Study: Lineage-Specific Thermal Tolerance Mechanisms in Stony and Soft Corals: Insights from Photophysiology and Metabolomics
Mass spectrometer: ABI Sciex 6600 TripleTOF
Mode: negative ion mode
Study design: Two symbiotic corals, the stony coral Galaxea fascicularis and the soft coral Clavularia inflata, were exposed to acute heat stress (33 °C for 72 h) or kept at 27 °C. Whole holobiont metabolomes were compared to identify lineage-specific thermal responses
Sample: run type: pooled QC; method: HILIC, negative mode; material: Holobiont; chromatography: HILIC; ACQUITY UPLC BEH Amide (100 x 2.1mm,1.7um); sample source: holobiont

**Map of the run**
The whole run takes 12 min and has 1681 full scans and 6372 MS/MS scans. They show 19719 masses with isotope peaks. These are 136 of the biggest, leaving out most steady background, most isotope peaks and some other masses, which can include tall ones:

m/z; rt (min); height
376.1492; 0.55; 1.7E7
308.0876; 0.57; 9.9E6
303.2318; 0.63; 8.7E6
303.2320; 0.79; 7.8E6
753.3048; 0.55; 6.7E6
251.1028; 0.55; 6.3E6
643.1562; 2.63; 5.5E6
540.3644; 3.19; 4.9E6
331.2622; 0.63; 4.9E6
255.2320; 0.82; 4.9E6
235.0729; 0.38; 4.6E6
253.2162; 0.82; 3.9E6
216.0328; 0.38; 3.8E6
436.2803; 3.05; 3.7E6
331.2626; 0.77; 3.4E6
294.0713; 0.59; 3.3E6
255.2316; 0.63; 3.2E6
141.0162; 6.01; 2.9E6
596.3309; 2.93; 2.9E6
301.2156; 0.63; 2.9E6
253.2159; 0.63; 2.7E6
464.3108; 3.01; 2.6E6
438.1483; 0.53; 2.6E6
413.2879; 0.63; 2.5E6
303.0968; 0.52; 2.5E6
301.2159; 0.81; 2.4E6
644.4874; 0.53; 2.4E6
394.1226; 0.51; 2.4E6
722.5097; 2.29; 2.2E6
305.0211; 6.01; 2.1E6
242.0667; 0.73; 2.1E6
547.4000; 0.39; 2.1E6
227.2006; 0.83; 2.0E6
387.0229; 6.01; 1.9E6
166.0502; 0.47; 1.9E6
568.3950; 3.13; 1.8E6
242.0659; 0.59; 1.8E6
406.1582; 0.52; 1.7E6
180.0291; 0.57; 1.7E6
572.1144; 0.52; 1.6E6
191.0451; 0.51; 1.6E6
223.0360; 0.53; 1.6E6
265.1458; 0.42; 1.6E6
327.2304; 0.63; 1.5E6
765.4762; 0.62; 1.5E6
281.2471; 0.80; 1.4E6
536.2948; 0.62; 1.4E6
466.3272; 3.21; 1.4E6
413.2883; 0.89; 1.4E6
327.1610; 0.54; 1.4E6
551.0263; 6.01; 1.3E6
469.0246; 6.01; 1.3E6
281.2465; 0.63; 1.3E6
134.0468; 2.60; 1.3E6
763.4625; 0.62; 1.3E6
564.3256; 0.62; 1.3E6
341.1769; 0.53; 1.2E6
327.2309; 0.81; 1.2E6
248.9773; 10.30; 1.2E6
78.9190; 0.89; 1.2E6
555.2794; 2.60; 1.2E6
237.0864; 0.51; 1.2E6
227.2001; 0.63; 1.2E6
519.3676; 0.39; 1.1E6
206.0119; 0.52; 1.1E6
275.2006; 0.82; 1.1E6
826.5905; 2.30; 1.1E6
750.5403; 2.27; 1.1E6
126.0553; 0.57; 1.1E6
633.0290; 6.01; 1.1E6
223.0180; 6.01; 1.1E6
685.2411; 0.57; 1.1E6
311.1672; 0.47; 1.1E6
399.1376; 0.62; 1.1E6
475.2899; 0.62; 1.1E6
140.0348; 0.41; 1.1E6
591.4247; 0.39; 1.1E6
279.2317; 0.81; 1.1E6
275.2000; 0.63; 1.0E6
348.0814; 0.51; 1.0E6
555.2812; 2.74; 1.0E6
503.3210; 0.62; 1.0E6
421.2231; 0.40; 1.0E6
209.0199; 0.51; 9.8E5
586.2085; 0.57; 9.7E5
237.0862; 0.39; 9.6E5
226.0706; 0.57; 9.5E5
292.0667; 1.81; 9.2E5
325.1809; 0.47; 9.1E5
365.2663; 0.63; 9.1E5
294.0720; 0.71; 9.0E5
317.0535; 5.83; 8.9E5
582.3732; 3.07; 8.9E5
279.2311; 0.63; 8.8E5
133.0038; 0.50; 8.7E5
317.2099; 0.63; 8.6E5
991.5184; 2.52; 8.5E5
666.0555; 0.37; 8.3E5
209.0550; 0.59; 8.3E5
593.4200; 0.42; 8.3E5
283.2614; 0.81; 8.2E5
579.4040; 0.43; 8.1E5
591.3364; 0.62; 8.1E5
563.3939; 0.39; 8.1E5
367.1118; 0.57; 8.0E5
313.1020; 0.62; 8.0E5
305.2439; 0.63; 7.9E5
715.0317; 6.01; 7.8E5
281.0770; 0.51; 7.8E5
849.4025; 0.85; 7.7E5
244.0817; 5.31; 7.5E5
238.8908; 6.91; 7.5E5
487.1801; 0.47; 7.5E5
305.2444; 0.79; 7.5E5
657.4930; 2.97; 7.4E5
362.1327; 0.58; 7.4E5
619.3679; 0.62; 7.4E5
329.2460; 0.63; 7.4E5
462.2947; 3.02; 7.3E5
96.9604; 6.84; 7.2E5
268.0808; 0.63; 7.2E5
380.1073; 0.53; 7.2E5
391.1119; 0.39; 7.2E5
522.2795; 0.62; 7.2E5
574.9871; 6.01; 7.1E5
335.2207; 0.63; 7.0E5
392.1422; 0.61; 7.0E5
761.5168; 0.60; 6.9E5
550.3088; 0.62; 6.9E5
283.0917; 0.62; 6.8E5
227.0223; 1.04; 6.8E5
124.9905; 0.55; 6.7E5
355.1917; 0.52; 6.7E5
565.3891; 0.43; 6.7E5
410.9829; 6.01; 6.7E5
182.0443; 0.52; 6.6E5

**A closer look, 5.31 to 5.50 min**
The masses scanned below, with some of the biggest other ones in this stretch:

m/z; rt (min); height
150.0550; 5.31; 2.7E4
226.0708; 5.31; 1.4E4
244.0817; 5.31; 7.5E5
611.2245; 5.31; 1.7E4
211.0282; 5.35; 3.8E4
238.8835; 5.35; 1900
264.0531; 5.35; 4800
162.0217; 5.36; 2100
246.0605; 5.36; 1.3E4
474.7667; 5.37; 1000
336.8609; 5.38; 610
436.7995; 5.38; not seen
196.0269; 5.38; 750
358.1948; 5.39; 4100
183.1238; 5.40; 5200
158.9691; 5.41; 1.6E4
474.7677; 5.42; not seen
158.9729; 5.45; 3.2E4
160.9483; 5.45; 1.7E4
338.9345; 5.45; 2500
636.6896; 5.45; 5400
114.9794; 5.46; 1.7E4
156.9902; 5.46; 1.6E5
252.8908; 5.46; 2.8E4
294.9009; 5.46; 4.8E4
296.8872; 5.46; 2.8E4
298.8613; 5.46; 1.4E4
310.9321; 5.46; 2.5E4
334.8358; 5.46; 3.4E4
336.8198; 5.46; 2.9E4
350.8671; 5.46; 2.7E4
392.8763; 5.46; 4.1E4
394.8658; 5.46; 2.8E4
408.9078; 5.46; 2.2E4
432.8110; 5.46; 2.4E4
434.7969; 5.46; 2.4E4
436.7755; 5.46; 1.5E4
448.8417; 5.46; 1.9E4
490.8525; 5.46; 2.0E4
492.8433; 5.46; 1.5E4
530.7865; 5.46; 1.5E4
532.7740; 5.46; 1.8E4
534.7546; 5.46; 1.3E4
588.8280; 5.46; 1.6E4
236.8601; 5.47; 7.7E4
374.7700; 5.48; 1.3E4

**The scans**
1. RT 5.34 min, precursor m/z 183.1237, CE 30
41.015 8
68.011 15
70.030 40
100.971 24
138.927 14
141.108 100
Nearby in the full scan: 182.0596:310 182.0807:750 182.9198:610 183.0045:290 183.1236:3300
Tentative composition C8H15N4O-. Some main peaks are unassigned, so the spectrum may be mixed.

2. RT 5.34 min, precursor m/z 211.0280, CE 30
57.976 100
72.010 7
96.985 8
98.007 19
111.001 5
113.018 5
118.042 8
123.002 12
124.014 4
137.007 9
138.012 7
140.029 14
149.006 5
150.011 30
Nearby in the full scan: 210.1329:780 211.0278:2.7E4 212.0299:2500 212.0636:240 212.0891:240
Ion C7H7N4O2S-, likely [M-H]- of C7H8N4O2S; structure open.
Peaks:
150.011 C6H4N3S- loss of CH3NO2
140.029 C5H6N3S- loss of C2HNO2
138.012 C5H4N3S- loss of C2H3NO2
124.014 C4H2N3O2- loss of C3H5NS
123.002 C5H3N2S- loss of C2H4N2O2
118.042 C6H4N3- loss of CH3NO2S
113.018 C4H5N2S- loss of C3H2N2O2
111.001 C4H3N2S-
98.007 C4H4NS-
96.985 C3HN2S-
72.010 C2H2NO2-
57.976 CNS-

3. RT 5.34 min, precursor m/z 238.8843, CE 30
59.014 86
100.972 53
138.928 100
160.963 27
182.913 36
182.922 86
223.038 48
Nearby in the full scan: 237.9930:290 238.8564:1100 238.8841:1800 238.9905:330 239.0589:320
Reads as inorganic or metal-containing ion. The spectrum may be mixed.

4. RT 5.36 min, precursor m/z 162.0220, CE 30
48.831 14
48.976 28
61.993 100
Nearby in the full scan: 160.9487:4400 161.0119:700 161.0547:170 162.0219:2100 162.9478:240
Tentative composition C5H8NO3S-. Some main peaks are unassigned, so the spectrum may be mixed.

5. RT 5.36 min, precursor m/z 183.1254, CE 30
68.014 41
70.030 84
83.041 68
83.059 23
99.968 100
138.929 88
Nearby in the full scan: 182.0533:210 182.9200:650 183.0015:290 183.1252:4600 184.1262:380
Tentative composition C8H15N4O-. A better scan would help confirm this. Some main peaks are unassigned, so the spectrum may be mixed.

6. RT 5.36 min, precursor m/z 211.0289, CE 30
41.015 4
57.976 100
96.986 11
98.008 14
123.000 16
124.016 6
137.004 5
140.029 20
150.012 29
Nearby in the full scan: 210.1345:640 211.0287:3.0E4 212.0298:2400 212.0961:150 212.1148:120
Ion C7H7N4O2S-, likely [M-H]- of C7H8N4O2S; structure open.
Peaks:
150.012 C6H4N3S- loss of CH3NO2
140.029 C5H6N3S- loss of C2HNO2
124.016 C4H2N3O2- loss of C3H5NS
98.008 C4H4NS-
96.986 C3HN2S-
57.976 CNS-

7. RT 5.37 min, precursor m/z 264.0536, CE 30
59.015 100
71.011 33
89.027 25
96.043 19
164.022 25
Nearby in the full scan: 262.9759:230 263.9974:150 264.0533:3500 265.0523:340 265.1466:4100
Tentative composition C9H14NO6S-.
Peaks:
59.015 C2H3O2-

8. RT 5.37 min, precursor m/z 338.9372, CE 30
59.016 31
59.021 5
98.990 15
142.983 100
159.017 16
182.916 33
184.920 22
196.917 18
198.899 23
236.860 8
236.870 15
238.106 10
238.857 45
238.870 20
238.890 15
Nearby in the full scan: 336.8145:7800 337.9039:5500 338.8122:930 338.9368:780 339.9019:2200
Reads as inorganic or metal-containing ion. A better scan would help confirm this. The spectrum may be mixed.

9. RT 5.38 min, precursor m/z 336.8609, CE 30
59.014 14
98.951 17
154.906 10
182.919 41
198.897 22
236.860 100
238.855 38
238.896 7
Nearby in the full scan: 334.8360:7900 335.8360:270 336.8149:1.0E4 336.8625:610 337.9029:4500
Reads as inorganic or metal-containing ion. The spectrum may be mixed.

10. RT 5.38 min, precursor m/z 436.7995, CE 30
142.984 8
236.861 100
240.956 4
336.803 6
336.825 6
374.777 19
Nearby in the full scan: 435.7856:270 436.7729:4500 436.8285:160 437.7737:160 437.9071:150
Reads as inorganic or metal-containing ion.

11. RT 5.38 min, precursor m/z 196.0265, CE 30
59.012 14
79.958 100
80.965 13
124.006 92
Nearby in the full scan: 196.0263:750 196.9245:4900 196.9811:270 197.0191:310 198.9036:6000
[M-H]- of C5H11NO5S, probably Tauropine, CC(NCCS(=O)(=O)O)C(=O)O. A better scan would help confirm this.
Peaks:
124.006 C2H6NO3S- taurine
80.965 HO3S-
59.012 C2H3O2- acetate or sugar cross-ring ion
Possible structures for C5H11NO5S [M-H]- (probability):
0.73 Tauropine, CC(NCCS(=O)(=O)O)C(=O)O
0.27 not listed

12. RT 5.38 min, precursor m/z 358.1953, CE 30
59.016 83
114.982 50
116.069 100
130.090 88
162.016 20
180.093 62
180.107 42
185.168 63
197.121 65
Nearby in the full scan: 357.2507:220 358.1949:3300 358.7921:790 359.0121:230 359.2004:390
Composition C16H28N3O6-; not identified further. A better scan would help confirm this.

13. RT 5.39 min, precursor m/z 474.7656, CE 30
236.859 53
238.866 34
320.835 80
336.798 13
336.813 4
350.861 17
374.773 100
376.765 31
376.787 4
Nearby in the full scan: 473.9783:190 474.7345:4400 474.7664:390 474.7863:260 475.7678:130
Reads as inorganic or metal-containing ion. The spectrum may be mixed.

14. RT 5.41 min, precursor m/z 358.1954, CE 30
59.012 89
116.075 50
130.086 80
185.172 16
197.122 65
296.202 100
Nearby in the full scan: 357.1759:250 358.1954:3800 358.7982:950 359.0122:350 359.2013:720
Composition C16H28N3O6-; not identified further. A better scan would help confirm this.
Peaks:
130.086 C6H12NO2-

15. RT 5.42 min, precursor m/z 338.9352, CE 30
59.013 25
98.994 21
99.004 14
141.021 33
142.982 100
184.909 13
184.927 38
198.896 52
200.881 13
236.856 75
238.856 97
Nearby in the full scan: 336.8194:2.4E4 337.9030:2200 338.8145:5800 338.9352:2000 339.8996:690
Reads as inorganic or metal-containing ion. A better scan would help confirm this. The spectrum may be mixed.

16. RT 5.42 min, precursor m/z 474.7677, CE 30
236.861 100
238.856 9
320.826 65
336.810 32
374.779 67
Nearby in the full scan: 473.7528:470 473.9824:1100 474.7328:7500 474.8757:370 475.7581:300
Reads as inorganic or metal-containing ion.

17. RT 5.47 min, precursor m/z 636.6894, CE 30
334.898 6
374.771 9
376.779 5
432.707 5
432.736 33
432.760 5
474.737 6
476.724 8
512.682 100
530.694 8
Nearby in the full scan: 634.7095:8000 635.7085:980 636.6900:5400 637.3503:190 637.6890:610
Reads as inorganic or metal-containing ion. A better scan would help confirm this.

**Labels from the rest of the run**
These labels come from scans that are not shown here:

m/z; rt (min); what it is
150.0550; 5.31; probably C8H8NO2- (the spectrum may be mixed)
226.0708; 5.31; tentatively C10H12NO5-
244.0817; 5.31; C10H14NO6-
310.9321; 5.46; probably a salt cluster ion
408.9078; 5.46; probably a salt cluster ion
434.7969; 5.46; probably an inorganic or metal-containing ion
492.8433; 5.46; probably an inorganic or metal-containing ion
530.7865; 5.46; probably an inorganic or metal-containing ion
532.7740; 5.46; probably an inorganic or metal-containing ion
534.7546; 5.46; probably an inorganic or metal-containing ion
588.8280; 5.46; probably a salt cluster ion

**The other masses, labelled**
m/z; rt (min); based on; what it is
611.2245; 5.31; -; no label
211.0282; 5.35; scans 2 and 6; probably C7H8N4O2S [M-H]-
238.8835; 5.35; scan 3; probably an inorganic or metal-containing ion
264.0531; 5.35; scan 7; tentatively C9H14NO6S-
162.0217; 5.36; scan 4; tentatively C5H8NO3S- (the spectrum may be mixed)
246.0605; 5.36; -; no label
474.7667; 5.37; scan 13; probably an inorganic or metal-containing ion
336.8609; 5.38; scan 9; probably an inorganic or metal-containing ion
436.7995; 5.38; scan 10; probably an inorganic or metal-containing ion (not in the survey scan, so doubtful)
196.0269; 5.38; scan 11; likely Tauropine, C5H11NO5S [M-H]-
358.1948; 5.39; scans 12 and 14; probably C16H28N3O6-
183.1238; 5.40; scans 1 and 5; tentatively C8H15N4O- (the spectrum may be mixed)
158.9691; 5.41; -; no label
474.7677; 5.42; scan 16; probably an inorganic or metal-containing ion (not in the survey scan, so doubtful)
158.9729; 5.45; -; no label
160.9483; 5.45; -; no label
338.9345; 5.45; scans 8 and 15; probably an inorganic or metal-containing ion
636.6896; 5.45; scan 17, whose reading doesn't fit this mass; no label
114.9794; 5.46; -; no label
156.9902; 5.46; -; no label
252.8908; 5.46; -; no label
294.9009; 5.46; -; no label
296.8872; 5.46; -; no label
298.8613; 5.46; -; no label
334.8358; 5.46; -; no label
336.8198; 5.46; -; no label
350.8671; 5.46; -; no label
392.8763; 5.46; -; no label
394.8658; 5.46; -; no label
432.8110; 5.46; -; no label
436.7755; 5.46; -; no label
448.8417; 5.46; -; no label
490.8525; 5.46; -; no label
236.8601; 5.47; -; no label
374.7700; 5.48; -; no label